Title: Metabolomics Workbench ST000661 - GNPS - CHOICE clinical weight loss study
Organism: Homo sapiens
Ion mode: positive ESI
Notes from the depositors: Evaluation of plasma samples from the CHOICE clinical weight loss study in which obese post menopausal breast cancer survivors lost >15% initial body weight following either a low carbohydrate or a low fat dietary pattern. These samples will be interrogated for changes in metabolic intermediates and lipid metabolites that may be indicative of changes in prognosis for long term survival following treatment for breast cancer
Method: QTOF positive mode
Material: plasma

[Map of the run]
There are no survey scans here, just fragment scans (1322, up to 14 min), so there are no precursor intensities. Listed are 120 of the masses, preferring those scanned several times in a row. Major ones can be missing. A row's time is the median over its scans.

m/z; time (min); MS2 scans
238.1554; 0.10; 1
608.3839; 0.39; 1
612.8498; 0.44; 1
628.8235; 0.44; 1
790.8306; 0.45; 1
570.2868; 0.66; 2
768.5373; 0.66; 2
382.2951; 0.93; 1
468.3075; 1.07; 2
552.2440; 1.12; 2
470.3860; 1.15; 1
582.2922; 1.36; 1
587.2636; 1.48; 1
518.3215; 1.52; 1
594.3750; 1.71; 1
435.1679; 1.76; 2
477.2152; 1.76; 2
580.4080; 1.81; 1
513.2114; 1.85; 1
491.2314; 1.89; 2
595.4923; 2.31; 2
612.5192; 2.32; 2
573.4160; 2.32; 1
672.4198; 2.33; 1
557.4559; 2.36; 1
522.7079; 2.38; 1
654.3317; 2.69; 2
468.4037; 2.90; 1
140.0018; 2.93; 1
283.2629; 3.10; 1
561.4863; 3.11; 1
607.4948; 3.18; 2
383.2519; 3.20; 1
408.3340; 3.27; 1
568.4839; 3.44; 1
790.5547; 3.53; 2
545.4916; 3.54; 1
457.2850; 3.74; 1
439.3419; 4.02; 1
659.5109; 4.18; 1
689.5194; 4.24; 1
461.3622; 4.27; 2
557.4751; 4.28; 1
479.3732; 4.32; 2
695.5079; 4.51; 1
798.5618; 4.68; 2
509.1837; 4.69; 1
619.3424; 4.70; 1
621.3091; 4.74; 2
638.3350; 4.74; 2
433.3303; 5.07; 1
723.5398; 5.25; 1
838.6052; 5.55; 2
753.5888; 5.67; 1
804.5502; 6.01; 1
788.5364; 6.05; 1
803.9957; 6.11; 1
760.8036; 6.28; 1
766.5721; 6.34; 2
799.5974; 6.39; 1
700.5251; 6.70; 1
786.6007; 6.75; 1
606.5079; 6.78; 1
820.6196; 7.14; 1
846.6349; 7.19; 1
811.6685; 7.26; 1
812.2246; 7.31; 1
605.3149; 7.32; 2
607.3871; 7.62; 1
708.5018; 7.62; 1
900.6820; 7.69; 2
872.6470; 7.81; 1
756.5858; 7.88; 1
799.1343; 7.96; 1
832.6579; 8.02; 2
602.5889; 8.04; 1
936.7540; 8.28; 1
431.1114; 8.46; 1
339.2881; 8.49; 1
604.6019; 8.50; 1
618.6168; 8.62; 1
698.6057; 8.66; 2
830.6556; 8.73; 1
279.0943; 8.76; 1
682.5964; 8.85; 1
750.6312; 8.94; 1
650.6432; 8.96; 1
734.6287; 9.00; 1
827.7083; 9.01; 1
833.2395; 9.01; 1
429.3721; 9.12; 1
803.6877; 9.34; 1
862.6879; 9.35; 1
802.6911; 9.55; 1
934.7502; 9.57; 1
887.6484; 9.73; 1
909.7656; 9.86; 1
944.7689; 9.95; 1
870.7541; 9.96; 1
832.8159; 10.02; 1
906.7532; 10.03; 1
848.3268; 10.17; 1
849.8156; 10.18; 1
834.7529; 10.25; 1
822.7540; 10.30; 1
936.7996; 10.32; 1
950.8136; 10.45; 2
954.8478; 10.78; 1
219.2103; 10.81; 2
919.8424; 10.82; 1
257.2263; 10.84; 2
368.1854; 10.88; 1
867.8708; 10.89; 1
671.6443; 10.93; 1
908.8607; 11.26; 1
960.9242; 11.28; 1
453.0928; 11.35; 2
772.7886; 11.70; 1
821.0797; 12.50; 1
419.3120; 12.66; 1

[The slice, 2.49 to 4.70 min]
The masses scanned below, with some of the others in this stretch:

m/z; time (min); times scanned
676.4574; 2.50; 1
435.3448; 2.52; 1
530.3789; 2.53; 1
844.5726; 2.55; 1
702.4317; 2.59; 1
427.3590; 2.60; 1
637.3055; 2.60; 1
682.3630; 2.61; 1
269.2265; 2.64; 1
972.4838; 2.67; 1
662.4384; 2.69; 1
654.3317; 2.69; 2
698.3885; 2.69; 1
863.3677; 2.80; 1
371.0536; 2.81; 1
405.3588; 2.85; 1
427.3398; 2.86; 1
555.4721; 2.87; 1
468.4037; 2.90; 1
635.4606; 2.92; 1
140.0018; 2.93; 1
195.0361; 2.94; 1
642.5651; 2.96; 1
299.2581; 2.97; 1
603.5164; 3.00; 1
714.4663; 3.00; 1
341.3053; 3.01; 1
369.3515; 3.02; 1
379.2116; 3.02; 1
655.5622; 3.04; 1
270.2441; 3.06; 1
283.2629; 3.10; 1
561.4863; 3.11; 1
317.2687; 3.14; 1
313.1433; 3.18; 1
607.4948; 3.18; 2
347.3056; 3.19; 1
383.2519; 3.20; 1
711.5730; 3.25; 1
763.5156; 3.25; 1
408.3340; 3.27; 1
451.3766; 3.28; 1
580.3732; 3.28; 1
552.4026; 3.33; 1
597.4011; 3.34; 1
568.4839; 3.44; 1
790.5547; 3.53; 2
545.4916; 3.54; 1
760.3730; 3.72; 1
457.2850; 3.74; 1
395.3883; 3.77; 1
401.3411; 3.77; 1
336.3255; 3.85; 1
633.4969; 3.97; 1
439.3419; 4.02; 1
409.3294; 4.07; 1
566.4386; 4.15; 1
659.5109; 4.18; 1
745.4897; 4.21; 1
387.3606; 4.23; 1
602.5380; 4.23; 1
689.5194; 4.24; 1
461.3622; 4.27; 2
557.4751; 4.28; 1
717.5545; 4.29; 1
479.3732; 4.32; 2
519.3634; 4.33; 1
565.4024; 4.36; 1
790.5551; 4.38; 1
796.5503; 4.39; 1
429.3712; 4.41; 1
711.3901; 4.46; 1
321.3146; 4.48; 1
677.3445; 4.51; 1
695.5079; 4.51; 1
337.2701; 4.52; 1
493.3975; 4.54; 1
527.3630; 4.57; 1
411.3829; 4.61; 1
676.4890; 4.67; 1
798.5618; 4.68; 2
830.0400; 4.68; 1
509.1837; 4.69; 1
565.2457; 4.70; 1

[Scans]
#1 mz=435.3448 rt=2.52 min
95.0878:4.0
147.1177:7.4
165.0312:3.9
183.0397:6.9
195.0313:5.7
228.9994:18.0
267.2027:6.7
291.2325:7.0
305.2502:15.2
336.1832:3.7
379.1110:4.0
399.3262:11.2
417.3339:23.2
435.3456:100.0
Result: Losses from the precursor: 2 H2O to 399.3262. By mass alone: 147.1177 C11H15+. No formula scored well. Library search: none.

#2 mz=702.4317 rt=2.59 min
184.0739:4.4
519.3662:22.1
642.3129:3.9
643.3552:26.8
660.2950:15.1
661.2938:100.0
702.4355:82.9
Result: Ion formula probably C34H66NNaO10P+. Another ion of the same compound would help confirm this.

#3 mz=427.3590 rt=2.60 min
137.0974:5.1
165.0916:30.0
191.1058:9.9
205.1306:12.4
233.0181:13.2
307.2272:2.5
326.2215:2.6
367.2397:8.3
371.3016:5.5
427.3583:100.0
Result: Ion formula probably C29H47O2+. A better scan would help confirm this.

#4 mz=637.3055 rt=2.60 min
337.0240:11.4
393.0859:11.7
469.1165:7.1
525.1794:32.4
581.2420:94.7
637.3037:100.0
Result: Ion formula probably C33H51O8P2+. Another ion of the same compound would help confirm this.
Peak assignments:
- 337.0240 C11H15O8P2+
- 393.0859 C15H23O8P2+
- 469.1165 C21H27O8P2+
- 525.1794 C25H35O8P2+
- 581.2420 C29H43O8P2+
- 637.3037 C33H51O8P2+ precursor

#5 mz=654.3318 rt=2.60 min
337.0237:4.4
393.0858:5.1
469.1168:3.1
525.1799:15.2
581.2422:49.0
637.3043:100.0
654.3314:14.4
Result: Tentatively CC(C)(C)c1ccc(OP2(=O)OCC3(CO2)COP(=O)(Oc2ccc(C(C)(C)C)cc2C(C)(C)C)OC3)c(C(C)(C)C)c1 (C33H50O8P2, [M+NH4]+).
Possible structures for C33H50O8P2 [M+NH4]+ (probability):
- CC(C)(C)c1ccc(OP2(=O)OCC3(CO2)COP(=O)(Oc2ccc(C(C)(C)C)cc2C(C)(C)C)OC3)c(C(C)(C)C)c1, p=63%
- something else, p=37%
Peak assignments:
- 337.0237 C11H15O8P2+
- 393.0858 C15H23O8P2+
- 525.1799 C25H35O8P2+
- 581.2422 C29H43O8P2+
- 637.3043 C33H51O8P2+
- 654.3314 C33H54NO8P2+ precursor

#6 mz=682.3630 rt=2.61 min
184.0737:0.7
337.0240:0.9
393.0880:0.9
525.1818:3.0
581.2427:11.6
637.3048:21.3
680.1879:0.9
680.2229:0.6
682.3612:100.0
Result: Tentative formulas, best first: C31H56NO15+ 0.74. If C31H56NO15+: fragments: 637.3048 C29H49O15+, 581.2427 C25H41O15+, 525.1818 C21H33O15+, 393.0880 C11H21O15+. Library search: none.

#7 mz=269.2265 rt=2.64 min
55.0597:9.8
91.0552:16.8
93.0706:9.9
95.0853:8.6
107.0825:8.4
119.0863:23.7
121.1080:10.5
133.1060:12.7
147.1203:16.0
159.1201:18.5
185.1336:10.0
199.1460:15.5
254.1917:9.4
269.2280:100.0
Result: Ion formula probably C20H29+.

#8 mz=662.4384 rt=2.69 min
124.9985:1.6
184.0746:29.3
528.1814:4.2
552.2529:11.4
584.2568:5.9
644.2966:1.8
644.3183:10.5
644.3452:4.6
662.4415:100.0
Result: Ion formula probably C34H65NO9P+. A better scan would help confirm this.

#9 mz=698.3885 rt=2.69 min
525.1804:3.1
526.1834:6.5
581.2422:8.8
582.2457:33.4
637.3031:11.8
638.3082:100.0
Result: Tentative formulas, best first: C39H56NO10+ 0.36. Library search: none.

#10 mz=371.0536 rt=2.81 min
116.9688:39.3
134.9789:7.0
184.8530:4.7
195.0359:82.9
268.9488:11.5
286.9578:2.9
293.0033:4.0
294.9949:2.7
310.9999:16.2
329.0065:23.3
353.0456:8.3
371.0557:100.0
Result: Likely metal adduct ion.

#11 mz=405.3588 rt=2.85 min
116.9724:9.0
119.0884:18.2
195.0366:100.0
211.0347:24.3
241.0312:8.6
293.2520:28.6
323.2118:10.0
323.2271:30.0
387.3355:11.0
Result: Ion formula probably C23H49O5+. Another ion of the same compound would help confirm this.

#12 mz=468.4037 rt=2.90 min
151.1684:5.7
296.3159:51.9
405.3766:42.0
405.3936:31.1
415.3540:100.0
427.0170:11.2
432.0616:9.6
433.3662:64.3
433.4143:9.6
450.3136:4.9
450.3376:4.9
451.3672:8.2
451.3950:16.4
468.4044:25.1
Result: Ion formula probably C28H54NO4+. A better scan would help confirm this.

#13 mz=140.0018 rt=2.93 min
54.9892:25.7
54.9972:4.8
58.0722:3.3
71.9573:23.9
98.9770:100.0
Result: Likely inorganic or metal-containing ion.

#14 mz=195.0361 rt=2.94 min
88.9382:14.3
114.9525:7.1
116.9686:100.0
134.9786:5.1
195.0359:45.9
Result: Likely inorganic or metal-containing ion.

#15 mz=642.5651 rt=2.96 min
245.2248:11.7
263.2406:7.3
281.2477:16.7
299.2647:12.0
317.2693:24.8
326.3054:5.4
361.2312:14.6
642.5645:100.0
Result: Ion formula probably C38H76NO6+.
Peak assignments:
- 281.2477 C18H33O2+
- 317.2693 C18H37O4+
- 326.3054 C20H40NO2+
- 642.5645 C38H76NO6+ precursor

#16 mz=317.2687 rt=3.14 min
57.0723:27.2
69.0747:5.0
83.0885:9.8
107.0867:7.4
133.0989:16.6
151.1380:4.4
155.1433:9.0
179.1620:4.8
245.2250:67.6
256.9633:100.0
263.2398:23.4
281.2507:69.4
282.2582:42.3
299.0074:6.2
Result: Ion formula probably C18H37O4+. Another ion of the same compound would help confirm this.

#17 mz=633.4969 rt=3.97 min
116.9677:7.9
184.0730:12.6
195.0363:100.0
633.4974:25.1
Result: Ion C34H70N2O6P+, likely [M+H]+ of C34H69N2O6P; structure open. A better scan would help confirm this.
Peak assignments:
- 184.0730 C5H15NO4P+
- 633.4974 C34H70N2O6P+ precursor

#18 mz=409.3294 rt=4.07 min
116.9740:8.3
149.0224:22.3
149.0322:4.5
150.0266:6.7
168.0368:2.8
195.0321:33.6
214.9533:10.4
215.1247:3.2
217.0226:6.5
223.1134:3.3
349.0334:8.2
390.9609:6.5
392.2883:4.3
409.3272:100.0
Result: Ion formula probably C23H46NaO4+. Another ion of the same compound would help confirm this.

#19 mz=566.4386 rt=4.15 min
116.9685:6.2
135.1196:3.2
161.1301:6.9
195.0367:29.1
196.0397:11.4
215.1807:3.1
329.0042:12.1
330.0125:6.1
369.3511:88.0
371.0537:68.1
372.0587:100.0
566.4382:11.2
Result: Ion formula probably C33H60NO6+. A better scan would help confirm this. Much of the strong signal is not assigned to this ion.

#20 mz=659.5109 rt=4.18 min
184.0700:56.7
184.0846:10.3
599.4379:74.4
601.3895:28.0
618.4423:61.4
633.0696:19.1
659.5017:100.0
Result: Ion formula probably C36H72N2O6P+.

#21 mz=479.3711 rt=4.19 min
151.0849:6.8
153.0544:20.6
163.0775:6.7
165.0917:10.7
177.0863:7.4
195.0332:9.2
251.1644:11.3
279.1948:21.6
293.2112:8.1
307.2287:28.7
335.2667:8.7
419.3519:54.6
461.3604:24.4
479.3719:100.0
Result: Ion C29H51O5+, likely [M+H]+ of C29H50O5; structure open.
Peak assignments:
- 153.0544 C8H9O3+
- 165.0917 C10H13O2+
- 251.1644 C15H23O3+
- 279.1948 C17H27O3+
- 293.2112 C18H29O3+
- 307.2287 C19H31O3+
- 419.3519 C27H47O3+
- 479.3719 C29H51O5+ precursor

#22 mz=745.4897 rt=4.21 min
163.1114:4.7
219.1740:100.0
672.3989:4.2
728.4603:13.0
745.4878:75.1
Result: Tentatively CC(C)(C)c1cc(Cn2c(=O)n(Cc3cc(C(C)(C)C)c(O)c(C(C)(C)C)c3)c(=O)n(Cc3cc(C(C)(C)C)c(O)c(C(C)(C)C)c3)c2=O)ccc1O (C44H61N3O6, [M+NH4]+). Likely class: Benzene and substituted derivatives.
Possible structures for C44H61N3O6 [M+NH4]+ (probability):
- CC(C)(C)c1cc(Cn2c(=O)n(Cc3cc(C(C)(C)C)c(O)c(C(C)(C)C)c3)c(=O)n(Cc3cc(C(C)(C)C)c(O)c(C(C)(C)C)c3)c2=O)ccc1O, p=67%
- something else, p=33%
Peak assignments:
- 163.1114 C11H15O+
- 219.1740 C15H23O+
- 672.3989 C40H54N3O6+
- 745.4878 C44H65N4O6+ precursor

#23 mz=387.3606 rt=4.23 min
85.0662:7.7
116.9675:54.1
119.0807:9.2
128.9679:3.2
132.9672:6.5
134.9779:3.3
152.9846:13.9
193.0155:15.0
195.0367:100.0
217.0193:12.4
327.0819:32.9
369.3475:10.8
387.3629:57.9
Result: Ion formula probably C27H47O+. A better scan would help confirm this. Much of the strong signal is not assigned to this ion.

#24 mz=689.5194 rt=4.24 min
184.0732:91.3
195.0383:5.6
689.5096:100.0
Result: A weak lead: SM 32:2;O3, C37H73N2O7P, [M+H]+. A better scan would help confirm this.
Peak assignments:
- 184.0732 C5H15NO4P+

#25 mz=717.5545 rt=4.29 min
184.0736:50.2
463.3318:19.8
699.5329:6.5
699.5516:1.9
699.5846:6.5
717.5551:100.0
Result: Ion C39H78N2O7P+, likely [M+H]+ of C39H77N2O7P; structure open. Likely class: Sphingolipids. A better scan would help confirm this.
Peak assignments:
- 184.0736 C5H15NO4P+
- 463.3318 C23H48N2O5P+
- 717.5551 C39H78N2O7P+ precursor

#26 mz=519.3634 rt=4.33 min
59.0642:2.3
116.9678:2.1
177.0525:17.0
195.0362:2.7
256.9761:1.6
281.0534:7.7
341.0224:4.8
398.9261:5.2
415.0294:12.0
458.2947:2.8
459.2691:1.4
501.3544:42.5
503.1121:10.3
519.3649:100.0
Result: Ion formula probably C29H52NaO6+. A better scan would help confirm this.
Possible structures for C29H52O6 [M+Na]+ (probability):
- CCCCCCCCCCCCCCCCC(O)CC1CC(O)CC2(CC3OC(=O)CCC3O2)O1 (in silico), p=11%
- something else, p=89%
Peak assignments:
- 177.0525 C8H10NaO3+
- 501.3544 C29H50NaO5+
- 519.3649 C29H52NaO6+ precursor

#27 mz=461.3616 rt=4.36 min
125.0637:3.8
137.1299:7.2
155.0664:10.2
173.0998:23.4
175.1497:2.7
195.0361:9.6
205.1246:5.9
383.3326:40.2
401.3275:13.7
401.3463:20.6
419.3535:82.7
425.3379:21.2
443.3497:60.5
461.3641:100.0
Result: The ion is C29H49O4+. A better scan would help confirm this.

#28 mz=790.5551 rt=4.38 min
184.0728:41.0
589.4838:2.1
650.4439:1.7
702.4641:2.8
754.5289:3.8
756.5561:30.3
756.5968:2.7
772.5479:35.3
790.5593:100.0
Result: Ion formula probably C42H81NO10P+.
Peak assignments:
- 184.0728 C5H15NO4P+
- 589.4838 C37H65O5+
- 650.4439 C33H65NO9P+
- 772.5479 C42H79NO9P+
- 790.5593 C42H81NO10P+ precursor

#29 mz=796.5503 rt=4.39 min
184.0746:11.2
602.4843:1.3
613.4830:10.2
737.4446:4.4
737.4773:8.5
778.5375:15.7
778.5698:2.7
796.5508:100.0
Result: A weak lead: PC 34:2;O, C42H80NO9P, [M+Na]+. Another ion of the same compound would help confirm this.
Peak assignments:
- 737.4773 C39H71NaO9P+
- 778.5375 C42H78NNaO8P+
- 796.5508 C42H80NNaO9P+ precursor

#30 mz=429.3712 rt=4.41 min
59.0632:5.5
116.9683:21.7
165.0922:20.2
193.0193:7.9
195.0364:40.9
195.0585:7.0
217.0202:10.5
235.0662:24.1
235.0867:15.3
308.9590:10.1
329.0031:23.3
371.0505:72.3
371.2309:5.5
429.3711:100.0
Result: The ion is C29H49O2+. A better scan would help confirm this. Much of the strong signal is not assigned to this ion.

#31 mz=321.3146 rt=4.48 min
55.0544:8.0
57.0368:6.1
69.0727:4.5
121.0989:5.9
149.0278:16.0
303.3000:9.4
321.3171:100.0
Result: Ion formula probably C22H41O+.

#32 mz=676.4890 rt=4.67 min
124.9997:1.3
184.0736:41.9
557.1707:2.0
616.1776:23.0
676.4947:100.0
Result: Fragments are those of a phosphatidylcholine. Mass fits PC 28:1, C36H70NO8P, as [M+H]+.
Peak assignments:
- 184.0736 C5H15NO4P+
- 676.4947 C36H71NO8P+ precursor

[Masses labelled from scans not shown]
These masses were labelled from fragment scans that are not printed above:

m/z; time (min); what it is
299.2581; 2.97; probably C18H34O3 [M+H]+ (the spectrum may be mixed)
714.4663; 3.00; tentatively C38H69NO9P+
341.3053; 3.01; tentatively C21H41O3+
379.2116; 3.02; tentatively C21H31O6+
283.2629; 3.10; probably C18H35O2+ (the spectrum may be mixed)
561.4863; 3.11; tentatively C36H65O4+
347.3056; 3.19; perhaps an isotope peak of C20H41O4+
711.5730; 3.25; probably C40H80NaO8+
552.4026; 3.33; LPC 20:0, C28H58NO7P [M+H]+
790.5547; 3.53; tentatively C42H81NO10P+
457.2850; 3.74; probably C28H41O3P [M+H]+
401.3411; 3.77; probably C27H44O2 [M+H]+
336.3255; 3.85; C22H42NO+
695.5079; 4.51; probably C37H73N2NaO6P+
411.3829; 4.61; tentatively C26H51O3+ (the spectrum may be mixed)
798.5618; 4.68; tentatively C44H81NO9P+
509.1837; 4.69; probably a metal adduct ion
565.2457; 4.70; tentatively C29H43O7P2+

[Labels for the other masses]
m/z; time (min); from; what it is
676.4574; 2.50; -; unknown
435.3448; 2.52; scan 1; unknown
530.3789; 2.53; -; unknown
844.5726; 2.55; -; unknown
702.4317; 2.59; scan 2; tentatively C34H66NNaO10P+
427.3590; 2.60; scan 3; tentatively C29H47O2+
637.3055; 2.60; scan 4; tentatively C33H51O8P2+
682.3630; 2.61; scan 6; unknown
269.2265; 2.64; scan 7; tentatively C20H29+
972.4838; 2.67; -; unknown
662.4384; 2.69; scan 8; tentatively C34H65NO9P+
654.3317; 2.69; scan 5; tentatively CC(C)(C)c1ccc(OP2(=O)OCC3(CO2)COP(=O)(Oc2ccc(C(C)(C)C)cc2C(C)(C)C)OC3)c(C(C)(C)C)c1, C33H50O8P2 [M+NH4]+, usually a lab contaminant
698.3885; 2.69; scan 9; unknown
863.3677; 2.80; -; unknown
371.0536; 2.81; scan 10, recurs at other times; probably a metal adduct ion (perhaps background, or a peak's tail)
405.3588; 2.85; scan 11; tentatively C23H49O5+
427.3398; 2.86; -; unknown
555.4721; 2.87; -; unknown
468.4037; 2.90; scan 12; tentatively C28H54NO4+
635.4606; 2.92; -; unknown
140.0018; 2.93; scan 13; probably an inorganic or metal-containing ion
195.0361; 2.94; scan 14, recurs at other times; probably an inorganic or metal-containing ion (perhaps background, or a peak's tail)
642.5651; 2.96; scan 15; tentatively C38H76NO6+
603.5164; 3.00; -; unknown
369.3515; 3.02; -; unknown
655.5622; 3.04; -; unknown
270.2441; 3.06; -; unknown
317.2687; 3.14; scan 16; tentatively C18H37O4+
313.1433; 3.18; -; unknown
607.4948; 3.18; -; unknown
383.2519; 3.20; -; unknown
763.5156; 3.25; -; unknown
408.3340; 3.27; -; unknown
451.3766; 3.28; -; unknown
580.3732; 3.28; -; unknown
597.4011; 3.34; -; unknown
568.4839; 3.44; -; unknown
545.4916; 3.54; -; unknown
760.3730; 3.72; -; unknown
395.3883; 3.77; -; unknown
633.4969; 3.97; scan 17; probably C34H69N2O6P [M+H]+
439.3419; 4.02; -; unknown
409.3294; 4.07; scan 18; tentatively C23H46NaO4+
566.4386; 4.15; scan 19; tentatively C33H60NO6+ (the spectrum may be mixed)
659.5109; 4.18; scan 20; tentatively C36H72N2O6P+
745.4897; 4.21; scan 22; tentatively CC(C)(C)c1cc(Cn2c(=O)n(Cc3cc(C(C)(C)C)c(O)c(C(C)(C)C)c3)c(=O)n(Cc3cc(C(C)(C)C)c(O)c(C(C)(C)C)c3)c2=O)ccc1O, C44H61N3O6 [M+NH4]+, usually a lab contaminant
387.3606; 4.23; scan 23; tentatively C27H47O+ (the spectrum may be mixed)
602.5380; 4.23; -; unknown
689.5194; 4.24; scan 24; tentatively SM 32:2;O3, C37H73N2O7P [M+H]+
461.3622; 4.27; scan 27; probably C29H49O4+
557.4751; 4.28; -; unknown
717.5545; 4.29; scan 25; probably C39H77N2O7P [M+H]+
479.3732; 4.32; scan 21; probably C29H50O5 [M+H]+
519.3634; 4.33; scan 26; tentatively C29H52NaO6+
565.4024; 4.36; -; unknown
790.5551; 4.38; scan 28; tentatively C42H81NO10P+
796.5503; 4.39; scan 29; tentatively PC 34:2;O, C42H80NO9P [M+Na]+
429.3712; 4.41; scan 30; probably C29H49O2+ (the spectrum may be mixed)
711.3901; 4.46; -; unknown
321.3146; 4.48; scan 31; tentatively C22H41O+
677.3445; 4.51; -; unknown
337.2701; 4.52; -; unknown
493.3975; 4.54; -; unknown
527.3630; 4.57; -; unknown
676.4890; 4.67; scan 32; PC 28:1, C36H70NO8P [M+H]+
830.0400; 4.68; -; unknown